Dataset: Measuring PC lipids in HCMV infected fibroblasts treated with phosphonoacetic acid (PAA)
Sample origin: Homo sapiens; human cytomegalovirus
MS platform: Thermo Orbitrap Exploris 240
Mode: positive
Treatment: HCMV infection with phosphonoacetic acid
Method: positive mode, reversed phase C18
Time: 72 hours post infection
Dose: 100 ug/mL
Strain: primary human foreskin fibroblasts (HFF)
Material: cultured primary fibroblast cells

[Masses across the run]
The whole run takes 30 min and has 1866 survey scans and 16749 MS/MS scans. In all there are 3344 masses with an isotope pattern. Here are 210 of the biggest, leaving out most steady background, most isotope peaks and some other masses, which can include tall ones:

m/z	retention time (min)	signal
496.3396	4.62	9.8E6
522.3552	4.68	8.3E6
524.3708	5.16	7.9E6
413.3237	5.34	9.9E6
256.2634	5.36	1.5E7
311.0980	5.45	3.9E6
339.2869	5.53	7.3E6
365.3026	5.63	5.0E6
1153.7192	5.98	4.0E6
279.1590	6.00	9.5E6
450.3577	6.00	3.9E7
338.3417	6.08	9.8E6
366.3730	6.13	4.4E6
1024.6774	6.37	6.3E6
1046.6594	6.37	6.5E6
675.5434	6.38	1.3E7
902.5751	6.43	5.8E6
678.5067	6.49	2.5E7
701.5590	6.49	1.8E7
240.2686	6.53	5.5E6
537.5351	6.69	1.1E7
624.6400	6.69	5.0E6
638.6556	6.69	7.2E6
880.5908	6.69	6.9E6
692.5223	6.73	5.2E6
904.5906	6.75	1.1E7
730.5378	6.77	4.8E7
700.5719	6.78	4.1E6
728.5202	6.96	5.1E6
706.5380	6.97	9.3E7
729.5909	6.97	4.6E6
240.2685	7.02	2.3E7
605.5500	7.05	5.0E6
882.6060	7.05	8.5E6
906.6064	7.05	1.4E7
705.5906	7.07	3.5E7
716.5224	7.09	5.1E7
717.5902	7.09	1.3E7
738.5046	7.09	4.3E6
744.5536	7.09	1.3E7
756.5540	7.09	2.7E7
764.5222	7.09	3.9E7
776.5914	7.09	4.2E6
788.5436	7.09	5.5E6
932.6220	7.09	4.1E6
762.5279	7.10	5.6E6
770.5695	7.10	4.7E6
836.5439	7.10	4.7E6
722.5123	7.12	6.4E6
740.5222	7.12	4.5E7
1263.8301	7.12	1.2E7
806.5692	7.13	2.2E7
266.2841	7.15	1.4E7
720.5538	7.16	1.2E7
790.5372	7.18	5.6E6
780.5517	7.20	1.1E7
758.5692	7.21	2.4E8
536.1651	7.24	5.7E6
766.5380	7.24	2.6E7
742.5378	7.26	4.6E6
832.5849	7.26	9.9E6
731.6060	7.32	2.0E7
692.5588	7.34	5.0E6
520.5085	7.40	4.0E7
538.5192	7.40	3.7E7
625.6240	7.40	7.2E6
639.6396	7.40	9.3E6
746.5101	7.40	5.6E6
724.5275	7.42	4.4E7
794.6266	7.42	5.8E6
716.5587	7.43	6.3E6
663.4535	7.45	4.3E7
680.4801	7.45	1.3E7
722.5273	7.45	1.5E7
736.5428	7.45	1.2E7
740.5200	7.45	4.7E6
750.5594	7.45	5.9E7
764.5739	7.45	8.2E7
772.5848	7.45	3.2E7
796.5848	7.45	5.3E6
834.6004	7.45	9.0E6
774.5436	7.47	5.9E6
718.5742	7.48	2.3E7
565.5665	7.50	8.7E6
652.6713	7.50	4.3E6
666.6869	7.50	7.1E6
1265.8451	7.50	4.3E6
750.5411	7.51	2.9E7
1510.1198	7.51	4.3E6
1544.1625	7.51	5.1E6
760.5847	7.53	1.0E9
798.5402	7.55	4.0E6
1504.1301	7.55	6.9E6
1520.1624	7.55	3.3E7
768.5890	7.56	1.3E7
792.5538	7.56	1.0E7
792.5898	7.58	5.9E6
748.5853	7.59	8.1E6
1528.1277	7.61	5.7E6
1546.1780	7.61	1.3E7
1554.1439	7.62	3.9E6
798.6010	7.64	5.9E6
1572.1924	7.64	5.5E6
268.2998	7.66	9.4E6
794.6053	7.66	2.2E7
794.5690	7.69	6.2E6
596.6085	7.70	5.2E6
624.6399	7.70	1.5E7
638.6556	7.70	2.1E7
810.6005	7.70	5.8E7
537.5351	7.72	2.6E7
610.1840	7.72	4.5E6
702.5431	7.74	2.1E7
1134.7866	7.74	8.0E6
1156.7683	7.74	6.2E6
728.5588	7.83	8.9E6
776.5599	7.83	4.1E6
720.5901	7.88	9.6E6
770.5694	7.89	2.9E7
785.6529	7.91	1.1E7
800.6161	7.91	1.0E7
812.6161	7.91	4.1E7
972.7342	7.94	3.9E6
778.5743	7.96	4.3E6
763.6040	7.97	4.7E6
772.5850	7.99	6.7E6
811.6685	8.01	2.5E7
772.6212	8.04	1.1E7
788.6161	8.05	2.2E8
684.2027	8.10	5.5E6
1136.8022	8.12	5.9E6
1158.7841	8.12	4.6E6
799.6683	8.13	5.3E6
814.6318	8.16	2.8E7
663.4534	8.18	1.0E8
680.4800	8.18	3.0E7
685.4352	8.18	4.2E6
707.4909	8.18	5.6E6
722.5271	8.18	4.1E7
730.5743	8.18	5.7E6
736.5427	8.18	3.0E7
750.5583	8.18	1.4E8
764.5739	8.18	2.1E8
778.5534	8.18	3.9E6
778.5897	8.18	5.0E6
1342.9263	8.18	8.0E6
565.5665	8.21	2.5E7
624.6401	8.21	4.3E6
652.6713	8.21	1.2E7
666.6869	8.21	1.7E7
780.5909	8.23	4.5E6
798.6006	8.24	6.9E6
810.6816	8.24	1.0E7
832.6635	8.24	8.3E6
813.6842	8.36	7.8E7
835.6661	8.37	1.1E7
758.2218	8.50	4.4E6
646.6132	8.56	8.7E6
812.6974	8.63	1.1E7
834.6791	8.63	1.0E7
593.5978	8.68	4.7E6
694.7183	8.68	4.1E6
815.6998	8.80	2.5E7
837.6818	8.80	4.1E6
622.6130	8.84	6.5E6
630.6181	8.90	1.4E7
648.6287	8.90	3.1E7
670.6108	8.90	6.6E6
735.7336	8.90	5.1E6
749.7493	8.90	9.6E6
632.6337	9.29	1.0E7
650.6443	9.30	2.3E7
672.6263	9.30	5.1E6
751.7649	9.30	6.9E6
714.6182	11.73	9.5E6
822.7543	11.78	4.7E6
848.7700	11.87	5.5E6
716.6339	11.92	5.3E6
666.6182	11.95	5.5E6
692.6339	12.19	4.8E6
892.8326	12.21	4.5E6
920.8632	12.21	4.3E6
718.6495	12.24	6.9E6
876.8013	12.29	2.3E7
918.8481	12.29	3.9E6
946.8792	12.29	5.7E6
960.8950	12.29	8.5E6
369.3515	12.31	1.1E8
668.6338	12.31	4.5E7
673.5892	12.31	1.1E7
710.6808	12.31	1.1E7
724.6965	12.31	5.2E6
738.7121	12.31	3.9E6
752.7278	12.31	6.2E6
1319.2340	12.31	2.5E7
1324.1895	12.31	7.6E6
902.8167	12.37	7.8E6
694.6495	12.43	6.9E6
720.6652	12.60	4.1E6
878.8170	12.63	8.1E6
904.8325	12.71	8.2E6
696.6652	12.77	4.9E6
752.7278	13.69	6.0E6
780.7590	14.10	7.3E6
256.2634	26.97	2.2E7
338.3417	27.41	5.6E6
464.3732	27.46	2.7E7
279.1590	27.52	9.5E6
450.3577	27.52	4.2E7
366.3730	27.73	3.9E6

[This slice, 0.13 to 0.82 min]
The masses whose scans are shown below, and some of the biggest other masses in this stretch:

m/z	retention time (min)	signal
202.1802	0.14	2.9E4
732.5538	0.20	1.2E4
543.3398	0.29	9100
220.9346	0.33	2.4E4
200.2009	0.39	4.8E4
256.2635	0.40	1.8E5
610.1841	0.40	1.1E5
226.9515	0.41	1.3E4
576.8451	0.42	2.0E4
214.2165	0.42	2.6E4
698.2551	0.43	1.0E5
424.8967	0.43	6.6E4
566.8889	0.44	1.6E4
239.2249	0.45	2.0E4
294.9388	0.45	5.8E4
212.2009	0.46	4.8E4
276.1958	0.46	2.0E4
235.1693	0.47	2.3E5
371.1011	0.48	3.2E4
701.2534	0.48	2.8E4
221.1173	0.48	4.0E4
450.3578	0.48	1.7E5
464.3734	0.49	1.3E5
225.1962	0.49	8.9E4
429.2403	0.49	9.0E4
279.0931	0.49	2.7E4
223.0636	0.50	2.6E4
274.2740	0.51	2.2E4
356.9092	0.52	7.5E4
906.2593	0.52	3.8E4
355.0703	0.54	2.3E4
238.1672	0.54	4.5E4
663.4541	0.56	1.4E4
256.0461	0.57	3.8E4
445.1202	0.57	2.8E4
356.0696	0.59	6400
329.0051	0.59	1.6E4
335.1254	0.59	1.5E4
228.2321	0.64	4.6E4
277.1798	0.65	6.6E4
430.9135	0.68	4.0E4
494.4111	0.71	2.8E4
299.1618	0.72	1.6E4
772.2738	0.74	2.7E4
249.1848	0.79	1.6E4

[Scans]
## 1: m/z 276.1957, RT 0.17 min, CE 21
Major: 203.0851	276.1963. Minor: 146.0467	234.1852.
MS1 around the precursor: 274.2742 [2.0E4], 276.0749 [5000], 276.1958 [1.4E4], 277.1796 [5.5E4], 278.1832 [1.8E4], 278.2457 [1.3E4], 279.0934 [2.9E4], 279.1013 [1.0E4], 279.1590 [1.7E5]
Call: Best ion formula, uncertain: C17H26NO2+. A better scan would help confirm this. Some main peaks are unassigned, so the spectrum may be mixed.

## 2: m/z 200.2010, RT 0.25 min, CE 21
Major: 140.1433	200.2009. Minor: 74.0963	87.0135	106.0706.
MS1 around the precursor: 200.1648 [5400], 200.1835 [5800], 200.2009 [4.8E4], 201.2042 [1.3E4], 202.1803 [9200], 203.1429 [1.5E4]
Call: Composition C12H26NO+; not identified further. Estimated probability 0.98.
Fragment ions:
  74.0963 C4H12N+
  140.1433 C9H18N+ loss of C3H8O
  200.2009 C12H26NO+ (precursor)

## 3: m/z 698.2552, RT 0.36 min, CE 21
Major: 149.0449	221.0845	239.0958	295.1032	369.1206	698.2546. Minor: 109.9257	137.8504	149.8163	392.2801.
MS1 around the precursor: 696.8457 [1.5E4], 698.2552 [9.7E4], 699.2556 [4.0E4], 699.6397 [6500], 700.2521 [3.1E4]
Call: Likely siloxane background ion. Estimated probability 0.95.

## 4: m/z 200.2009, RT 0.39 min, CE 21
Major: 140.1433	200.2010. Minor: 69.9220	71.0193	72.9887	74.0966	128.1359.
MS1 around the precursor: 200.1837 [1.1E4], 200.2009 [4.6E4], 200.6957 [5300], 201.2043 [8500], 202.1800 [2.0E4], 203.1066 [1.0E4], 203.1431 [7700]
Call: Composition C12H26NO+; not identified further. Estimated probability 0.96.
Fragment ions:
  74.0966 C4H12N+
  140.1433 C9H18N+ loss of C3H8O
  200.2010 C12H26NO+ (precursor)

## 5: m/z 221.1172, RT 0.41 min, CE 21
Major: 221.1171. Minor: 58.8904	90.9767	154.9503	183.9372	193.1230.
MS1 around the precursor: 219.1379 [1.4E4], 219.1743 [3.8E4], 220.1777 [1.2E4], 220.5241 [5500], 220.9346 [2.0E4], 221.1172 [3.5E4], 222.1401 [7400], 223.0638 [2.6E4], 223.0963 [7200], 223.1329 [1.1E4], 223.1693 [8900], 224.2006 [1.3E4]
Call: Best ion formula, uncertain: C13H17O3+. May be an in-source fragment.

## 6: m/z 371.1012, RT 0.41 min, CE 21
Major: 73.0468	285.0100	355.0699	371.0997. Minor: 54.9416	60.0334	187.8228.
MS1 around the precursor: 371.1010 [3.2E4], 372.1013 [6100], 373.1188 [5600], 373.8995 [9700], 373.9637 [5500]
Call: Likely siloxane background ion. Estimated probability 0.95.

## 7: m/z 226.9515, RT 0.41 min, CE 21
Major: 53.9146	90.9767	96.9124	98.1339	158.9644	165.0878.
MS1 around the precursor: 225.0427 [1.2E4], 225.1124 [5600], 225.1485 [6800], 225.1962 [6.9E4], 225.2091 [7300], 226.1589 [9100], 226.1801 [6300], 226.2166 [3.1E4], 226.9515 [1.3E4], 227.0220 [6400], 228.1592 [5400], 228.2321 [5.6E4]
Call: Likely salt cluster ion. Estimated probability 0.65.

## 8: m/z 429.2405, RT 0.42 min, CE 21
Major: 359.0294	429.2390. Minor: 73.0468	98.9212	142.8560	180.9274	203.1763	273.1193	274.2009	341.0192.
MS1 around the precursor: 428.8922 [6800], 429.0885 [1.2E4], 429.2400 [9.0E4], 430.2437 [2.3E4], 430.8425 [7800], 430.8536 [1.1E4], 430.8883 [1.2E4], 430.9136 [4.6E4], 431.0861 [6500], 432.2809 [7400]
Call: Likely siloxane background ion. A better scan would help confirm this. Estimated probability 0.93.

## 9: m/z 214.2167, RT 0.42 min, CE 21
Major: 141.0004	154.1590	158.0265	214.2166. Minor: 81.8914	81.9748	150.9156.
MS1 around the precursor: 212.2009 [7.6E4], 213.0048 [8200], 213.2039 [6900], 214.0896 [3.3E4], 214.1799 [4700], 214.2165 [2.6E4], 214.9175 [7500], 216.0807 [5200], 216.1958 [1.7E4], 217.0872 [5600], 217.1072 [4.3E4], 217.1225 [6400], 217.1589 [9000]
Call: Best ion formula, uncertain: C13H28NO+. The spectrum may be mixed.

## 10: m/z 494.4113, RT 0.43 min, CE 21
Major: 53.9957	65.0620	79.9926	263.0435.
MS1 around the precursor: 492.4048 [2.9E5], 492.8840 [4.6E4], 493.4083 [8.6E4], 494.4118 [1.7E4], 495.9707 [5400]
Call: Best ion formula, uncertain: C30H54NO4+. What was isolated is the M+2 isotope of that ion.

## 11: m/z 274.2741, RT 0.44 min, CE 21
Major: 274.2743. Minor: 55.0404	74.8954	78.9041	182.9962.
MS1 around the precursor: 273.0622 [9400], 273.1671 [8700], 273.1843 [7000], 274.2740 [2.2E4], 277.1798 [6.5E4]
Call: Best ion formula, uncertain: C16H36NO2+.

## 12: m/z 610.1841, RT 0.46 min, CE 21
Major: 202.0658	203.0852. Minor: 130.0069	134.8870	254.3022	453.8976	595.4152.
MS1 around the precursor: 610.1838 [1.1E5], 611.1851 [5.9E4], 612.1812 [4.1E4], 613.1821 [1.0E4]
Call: Likely siloxane background ion. A better scan would help confirm this. Estimated probability 0.93.

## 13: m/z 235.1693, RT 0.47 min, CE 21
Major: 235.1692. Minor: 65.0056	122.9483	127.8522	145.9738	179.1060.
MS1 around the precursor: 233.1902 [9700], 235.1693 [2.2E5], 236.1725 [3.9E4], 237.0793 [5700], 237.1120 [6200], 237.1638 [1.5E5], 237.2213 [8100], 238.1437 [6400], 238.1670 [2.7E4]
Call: Best ion formula, uncertain: C15H23O2+.

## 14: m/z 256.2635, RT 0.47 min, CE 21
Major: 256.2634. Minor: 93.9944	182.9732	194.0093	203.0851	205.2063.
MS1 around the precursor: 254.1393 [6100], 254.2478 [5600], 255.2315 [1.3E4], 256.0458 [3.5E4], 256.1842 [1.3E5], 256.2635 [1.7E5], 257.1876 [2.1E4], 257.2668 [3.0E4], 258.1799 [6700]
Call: Best ion formula, uncertain: C16H34NO+. The spectrum may be mixed.

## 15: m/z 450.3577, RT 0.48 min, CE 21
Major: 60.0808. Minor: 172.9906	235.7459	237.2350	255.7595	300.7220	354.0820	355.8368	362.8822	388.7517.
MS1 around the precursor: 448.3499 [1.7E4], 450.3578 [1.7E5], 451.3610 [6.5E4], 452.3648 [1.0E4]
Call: Best ion formula, uncertain: C27H48NO4+. Estimated probability 0.72.
Fragment ions:
  60.0808 C3H10N+

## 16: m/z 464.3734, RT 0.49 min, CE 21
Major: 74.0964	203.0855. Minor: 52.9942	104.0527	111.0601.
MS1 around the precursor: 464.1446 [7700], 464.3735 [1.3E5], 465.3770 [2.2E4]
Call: Best ion formula, uncertain: C28H50NO4+. A better scan would help confirm this.

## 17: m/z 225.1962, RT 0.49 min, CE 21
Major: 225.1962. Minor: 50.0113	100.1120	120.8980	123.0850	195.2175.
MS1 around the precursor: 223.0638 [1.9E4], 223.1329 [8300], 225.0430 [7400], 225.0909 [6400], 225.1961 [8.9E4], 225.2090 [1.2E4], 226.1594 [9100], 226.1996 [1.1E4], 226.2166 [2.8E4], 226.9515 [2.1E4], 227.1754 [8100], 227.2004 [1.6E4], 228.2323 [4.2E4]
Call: Best ion formula, uncertain: C13H25N2O+.

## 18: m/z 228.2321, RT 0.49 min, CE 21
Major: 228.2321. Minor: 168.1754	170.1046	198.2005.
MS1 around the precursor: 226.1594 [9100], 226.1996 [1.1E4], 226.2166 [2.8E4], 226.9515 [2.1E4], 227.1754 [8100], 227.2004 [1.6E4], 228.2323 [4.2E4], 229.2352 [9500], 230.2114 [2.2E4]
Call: Best ion formula, uncertain: C14H30NO+.

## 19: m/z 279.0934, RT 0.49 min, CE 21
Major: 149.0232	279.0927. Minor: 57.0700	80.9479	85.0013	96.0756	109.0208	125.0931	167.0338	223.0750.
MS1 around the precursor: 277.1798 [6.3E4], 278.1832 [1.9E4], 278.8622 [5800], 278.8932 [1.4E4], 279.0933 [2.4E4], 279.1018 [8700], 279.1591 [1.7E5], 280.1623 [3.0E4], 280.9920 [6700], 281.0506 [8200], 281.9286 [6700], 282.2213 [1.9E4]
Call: Best ion formula, uncertain: C18H16OP+. This spectrum alone may not be enough to confirm it. Some main peaks are unassigned, so the spectrum may be mixed. The spectrum may be mixed.

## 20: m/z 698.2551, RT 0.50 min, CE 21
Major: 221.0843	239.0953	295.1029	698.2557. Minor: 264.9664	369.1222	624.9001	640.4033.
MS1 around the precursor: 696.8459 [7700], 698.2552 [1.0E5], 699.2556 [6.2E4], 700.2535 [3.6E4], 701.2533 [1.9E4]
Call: Likely siloxane background ion. A better scan would help confirm this. Estimated probability 0.93.

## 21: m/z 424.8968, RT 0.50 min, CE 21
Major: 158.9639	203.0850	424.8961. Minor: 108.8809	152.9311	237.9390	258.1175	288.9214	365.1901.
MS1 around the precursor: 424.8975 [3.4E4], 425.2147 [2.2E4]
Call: Likely inorganic or metal-containing ion. A better scan would help confirm this. Estimated probability 0.78.

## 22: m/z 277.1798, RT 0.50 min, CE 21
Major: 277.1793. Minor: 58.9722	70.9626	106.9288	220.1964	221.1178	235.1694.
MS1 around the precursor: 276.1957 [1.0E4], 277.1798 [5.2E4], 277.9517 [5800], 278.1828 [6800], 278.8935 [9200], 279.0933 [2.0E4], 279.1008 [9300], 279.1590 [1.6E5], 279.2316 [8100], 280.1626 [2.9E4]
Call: Best ion formula, uncertain: C17H25O3+.

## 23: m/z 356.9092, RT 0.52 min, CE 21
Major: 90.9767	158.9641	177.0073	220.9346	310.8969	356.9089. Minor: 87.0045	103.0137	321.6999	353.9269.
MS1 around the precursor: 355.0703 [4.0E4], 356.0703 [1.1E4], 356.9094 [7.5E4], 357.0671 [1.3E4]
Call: Likely inorganic or metal-containing ion. A better scan would help confirm this. Estimated probability 0.78.

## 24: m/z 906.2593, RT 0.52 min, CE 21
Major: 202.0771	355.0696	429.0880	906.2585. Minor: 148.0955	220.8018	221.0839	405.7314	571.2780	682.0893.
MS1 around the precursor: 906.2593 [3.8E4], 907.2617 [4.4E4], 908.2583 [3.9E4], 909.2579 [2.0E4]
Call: Likely siloxane background ion. A better scan would help confirm this. Estimated probability 0.93.

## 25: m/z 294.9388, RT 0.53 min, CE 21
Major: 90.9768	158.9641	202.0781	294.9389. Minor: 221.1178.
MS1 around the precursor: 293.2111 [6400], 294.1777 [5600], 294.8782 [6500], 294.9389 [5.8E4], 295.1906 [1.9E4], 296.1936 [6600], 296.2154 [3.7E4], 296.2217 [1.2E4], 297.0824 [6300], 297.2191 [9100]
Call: Likely salt cluster ion. Estimated probability 0.95.

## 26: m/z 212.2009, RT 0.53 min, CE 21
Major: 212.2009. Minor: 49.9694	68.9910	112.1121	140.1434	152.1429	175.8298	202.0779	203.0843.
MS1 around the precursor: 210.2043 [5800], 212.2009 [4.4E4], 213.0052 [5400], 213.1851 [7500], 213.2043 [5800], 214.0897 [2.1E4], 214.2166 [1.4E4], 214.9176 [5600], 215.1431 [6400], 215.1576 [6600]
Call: Composition C13H26NO+; not identified further. A better scan would help confirm this.

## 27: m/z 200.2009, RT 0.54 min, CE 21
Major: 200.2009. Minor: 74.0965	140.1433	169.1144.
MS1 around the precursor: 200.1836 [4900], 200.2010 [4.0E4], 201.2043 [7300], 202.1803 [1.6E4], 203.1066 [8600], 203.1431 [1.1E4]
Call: Composition C12H26NO+; not identified further. Estimated probability 0.98.
Fragment ions:
  74.0965 C4H12N+
  140.1433 C9H18N+ loss of C3H8O
  200.2009 C12H26NO+ (precursor)

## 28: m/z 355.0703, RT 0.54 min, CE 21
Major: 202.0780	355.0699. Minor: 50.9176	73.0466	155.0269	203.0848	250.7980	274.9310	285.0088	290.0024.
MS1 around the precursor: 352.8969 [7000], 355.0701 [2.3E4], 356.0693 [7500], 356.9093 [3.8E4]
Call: Likely siloxane background ion. A better scan would help confirm this. Estimated probability 0.93.

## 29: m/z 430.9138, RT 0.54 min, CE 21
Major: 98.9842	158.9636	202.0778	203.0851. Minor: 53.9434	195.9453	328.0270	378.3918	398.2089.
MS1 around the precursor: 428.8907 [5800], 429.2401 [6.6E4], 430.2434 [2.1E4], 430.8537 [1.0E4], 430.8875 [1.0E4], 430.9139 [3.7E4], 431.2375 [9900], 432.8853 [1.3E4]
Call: Likely salt cluster ion. A better scan would help confirm this. Estimated probability 0.78. The spectrum may be mixed.

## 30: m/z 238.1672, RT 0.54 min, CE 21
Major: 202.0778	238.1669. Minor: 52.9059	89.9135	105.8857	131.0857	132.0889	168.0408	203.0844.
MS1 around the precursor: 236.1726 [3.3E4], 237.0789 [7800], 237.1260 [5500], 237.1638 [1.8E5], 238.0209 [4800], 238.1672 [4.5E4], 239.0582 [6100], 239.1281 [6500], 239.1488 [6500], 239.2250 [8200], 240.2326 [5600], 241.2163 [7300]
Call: Not annotated.

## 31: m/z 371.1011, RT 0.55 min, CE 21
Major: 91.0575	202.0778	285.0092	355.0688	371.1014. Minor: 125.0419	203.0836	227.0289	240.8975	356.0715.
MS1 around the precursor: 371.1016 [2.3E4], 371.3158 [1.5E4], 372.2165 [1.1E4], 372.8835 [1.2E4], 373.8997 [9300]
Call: Likely siloxane background ion. A better scan would help confirm this. Estimated probability 0.93.

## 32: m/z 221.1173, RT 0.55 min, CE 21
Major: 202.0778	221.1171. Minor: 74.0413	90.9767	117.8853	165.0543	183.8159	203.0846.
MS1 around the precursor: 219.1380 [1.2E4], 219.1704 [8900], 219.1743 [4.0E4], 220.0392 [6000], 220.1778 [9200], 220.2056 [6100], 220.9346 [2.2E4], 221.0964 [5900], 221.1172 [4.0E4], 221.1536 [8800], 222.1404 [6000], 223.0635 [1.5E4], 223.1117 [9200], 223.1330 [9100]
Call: Best ion formula, uncertain: C13H17O3+. May be an in-source fragment.

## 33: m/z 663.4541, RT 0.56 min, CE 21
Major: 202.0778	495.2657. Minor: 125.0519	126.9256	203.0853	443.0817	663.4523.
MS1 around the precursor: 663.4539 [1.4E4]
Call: Tentative formulas, best first: C42H64O4P+ 0.42.

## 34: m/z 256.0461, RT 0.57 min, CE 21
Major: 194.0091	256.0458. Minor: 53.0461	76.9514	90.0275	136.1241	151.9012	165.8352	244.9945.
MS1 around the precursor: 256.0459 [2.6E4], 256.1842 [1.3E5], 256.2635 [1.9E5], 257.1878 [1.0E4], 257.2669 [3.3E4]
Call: Tentative formulas, best first: C11H14NO2S2+ 0.18. The spectrum may be mixed.

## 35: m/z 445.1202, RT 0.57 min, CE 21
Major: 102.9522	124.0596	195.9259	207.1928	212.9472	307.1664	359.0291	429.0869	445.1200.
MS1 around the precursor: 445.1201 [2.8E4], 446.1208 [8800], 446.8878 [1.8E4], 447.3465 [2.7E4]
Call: Likely siloxane background ion. A better scan would help confirm this. Estimated probability 0.93.

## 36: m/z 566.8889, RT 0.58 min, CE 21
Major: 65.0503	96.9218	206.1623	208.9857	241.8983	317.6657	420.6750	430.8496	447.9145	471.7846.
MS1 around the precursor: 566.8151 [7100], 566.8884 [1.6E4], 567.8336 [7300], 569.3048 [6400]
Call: Likely salt cluster ion. Estimated probability 0.65.

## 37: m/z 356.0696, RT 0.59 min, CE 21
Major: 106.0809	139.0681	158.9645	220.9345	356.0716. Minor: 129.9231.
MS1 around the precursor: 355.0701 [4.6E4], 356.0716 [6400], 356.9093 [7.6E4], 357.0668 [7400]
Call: Likely inorganic or metal-containing ion. Estimated probability 0.65.

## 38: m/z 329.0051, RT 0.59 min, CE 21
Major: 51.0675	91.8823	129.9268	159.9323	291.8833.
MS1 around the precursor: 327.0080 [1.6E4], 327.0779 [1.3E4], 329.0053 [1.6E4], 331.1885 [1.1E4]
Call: Likely inorganic or metal-containing ion. Estimated probability 0.65.

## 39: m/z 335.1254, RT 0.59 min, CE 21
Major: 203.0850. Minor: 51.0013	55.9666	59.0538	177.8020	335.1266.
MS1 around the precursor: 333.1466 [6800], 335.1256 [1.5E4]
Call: Best ion formula, uncertain: C19H20NaO4+. Estimated probability 0.54.
Possible structures for C19H20O4 [M+Na]+ (probability):
  Benzyl butyl phthalate, CCCCOC(=O)c1ccccc1C(=O)OCc1ccccc1: 25%
  none of these: 75%
Fragment ions:
  203.0850 C16H11+
  335.1266 C19H20NaO4+ (precursor)

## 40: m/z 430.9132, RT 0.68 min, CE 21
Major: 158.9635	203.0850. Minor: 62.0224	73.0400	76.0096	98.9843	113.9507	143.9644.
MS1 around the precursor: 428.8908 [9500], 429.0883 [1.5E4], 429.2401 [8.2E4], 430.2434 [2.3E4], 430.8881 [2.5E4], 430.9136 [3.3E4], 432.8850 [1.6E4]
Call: Likely salt cluster ion. A better scan would help confirm this. Estimated probability 0.78. The spectrum may be mixed.

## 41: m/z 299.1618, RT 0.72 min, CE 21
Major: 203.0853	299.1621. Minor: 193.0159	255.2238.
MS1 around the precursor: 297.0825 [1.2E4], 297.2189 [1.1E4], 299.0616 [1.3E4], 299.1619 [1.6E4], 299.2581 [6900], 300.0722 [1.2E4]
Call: Best ion formula, uncertain: C17H24NaO3+. This ion alone may not settle the call. Some main peaks are unassigned, so the spectrum may be mixed. The spectrum may be mixed.

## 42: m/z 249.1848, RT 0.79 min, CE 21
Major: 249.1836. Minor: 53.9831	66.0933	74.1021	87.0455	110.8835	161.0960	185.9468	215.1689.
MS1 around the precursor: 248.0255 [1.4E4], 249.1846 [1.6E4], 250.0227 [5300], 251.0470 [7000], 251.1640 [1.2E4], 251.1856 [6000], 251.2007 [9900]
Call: Best ion formula, uncertain: C16H25O2+.

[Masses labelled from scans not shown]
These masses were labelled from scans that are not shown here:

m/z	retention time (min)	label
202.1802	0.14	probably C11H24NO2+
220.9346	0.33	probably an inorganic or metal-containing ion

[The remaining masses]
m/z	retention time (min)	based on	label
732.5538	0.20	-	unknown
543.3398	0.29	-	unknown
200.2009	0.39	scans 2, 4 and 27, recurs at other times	C12H26NO+ (perhaps background, or a peak's tail)
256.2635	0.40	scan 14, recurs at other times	tentatively C16H34NO+ (the spectrum may be mixed) (perhaps background, or a peak's tail)
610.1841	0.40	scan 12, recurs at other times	probably a siloxane background ion (perhaps background, or a peak's tail)
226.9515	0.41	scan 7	probably a salt cluster ion
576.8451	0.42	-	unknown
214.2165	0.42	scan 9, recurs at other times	tentatively C13H28NO+ (the spectrum may be mixed) (perhaps background, or a peak's tail)
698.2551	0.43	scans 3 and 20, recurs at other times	probably a siloxane background ion (perhaps background, or a peak's tail)
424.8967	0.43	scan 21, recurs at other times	probably an inorganic or metal-containing ion (perhaps background, or a peak's tail)
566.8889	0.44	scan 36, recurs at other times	probably a salt cluster ion (perhaps background, or a peak's tail)
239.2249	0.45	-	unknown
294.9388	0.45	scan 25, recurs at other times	probably a salt cluster ion (perhaps background, or a peak's tail)
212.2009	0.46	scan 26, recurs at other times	probably C13H26NO+ (perhaps background, or a peak's tail)
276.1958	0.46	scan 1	tentatively C17H26NO2+ (the spectrum may be mixed)
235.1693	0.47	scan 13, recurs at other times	tentatively C15H23O2+ (perhaps background, or a peak's tail)
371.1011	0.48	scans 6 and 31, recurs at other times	probably a siloxane background ion (perhaps background, or a peak's tail)
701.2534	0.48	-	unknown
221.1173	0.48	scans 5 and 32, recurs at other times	tentatively C13H17O3+ (perhaps background, or a peak's tail)
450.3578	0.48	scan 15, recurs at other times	tentatively C27H48NO4+ (perhaps background, or a peak's tail)
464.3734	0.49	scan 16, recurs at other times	tentatively C28H50NO4+ (perhaps background, or a peak's tail)
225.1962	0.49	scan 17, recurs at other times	tentatively C13H25N2O+ (perhaps background, or a peak's tail)
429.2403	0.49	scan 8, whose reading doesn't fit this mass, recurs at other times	unknown (perhaps background, or a peak's tail)
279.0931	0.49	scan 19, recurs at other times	tentatively C18H16OP+ (the spectrum may be mixed) (perhaps background, or a peak's tail)
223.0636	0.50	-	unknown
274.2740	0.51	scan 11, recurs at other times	tentatively C16H36NO2+ (perhaps background, or a peak's tail)
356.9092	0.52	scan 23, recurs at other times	probably an inorganic or metal-containing ion (perhaps background, or a peak's tail)
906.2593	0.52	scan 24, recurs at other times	probably a siloxane background ion (perhaps background, or a peak's tail)
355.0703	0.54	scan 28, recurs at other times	probably a siloxane background ion (perhaps background, or a peak's tail)
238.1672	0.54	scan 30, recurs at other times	unknown (perhaps background, or a peak's tail)
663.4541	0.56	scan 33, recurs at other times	unknown (perhaps background, or a peak's tail)
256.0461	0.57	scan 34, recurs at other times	unknown (perhaps background, or a peak's tail)
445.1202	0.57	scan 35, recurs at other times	probably a siloxane background ion (perhaps background, or a peak's tail)
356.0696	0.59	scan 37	probably an inorganic or metal-containing ion
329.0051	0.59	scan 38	probably an inorganic or metal-containing ion
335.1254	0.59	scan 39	tentatively C19H20NaO4+
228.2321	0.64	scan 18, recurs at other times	tentatively C14H30NO+ (perhaps background, or a peak's tail)
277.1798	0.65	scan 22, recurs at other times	tentatively C17H25O3+ (perhaps background, or a peak's tail)
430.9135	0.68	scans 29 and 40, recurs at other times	probably a salt cluster ion (perhaps background, or a peak's tail)
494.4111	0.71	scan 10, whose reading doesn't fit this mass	unknown
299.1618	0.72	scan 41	tentatively C17H24NaO3+ (the spectrum may be mixed)
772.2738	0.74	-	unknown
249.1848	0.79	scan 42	tentatively C16H25O2+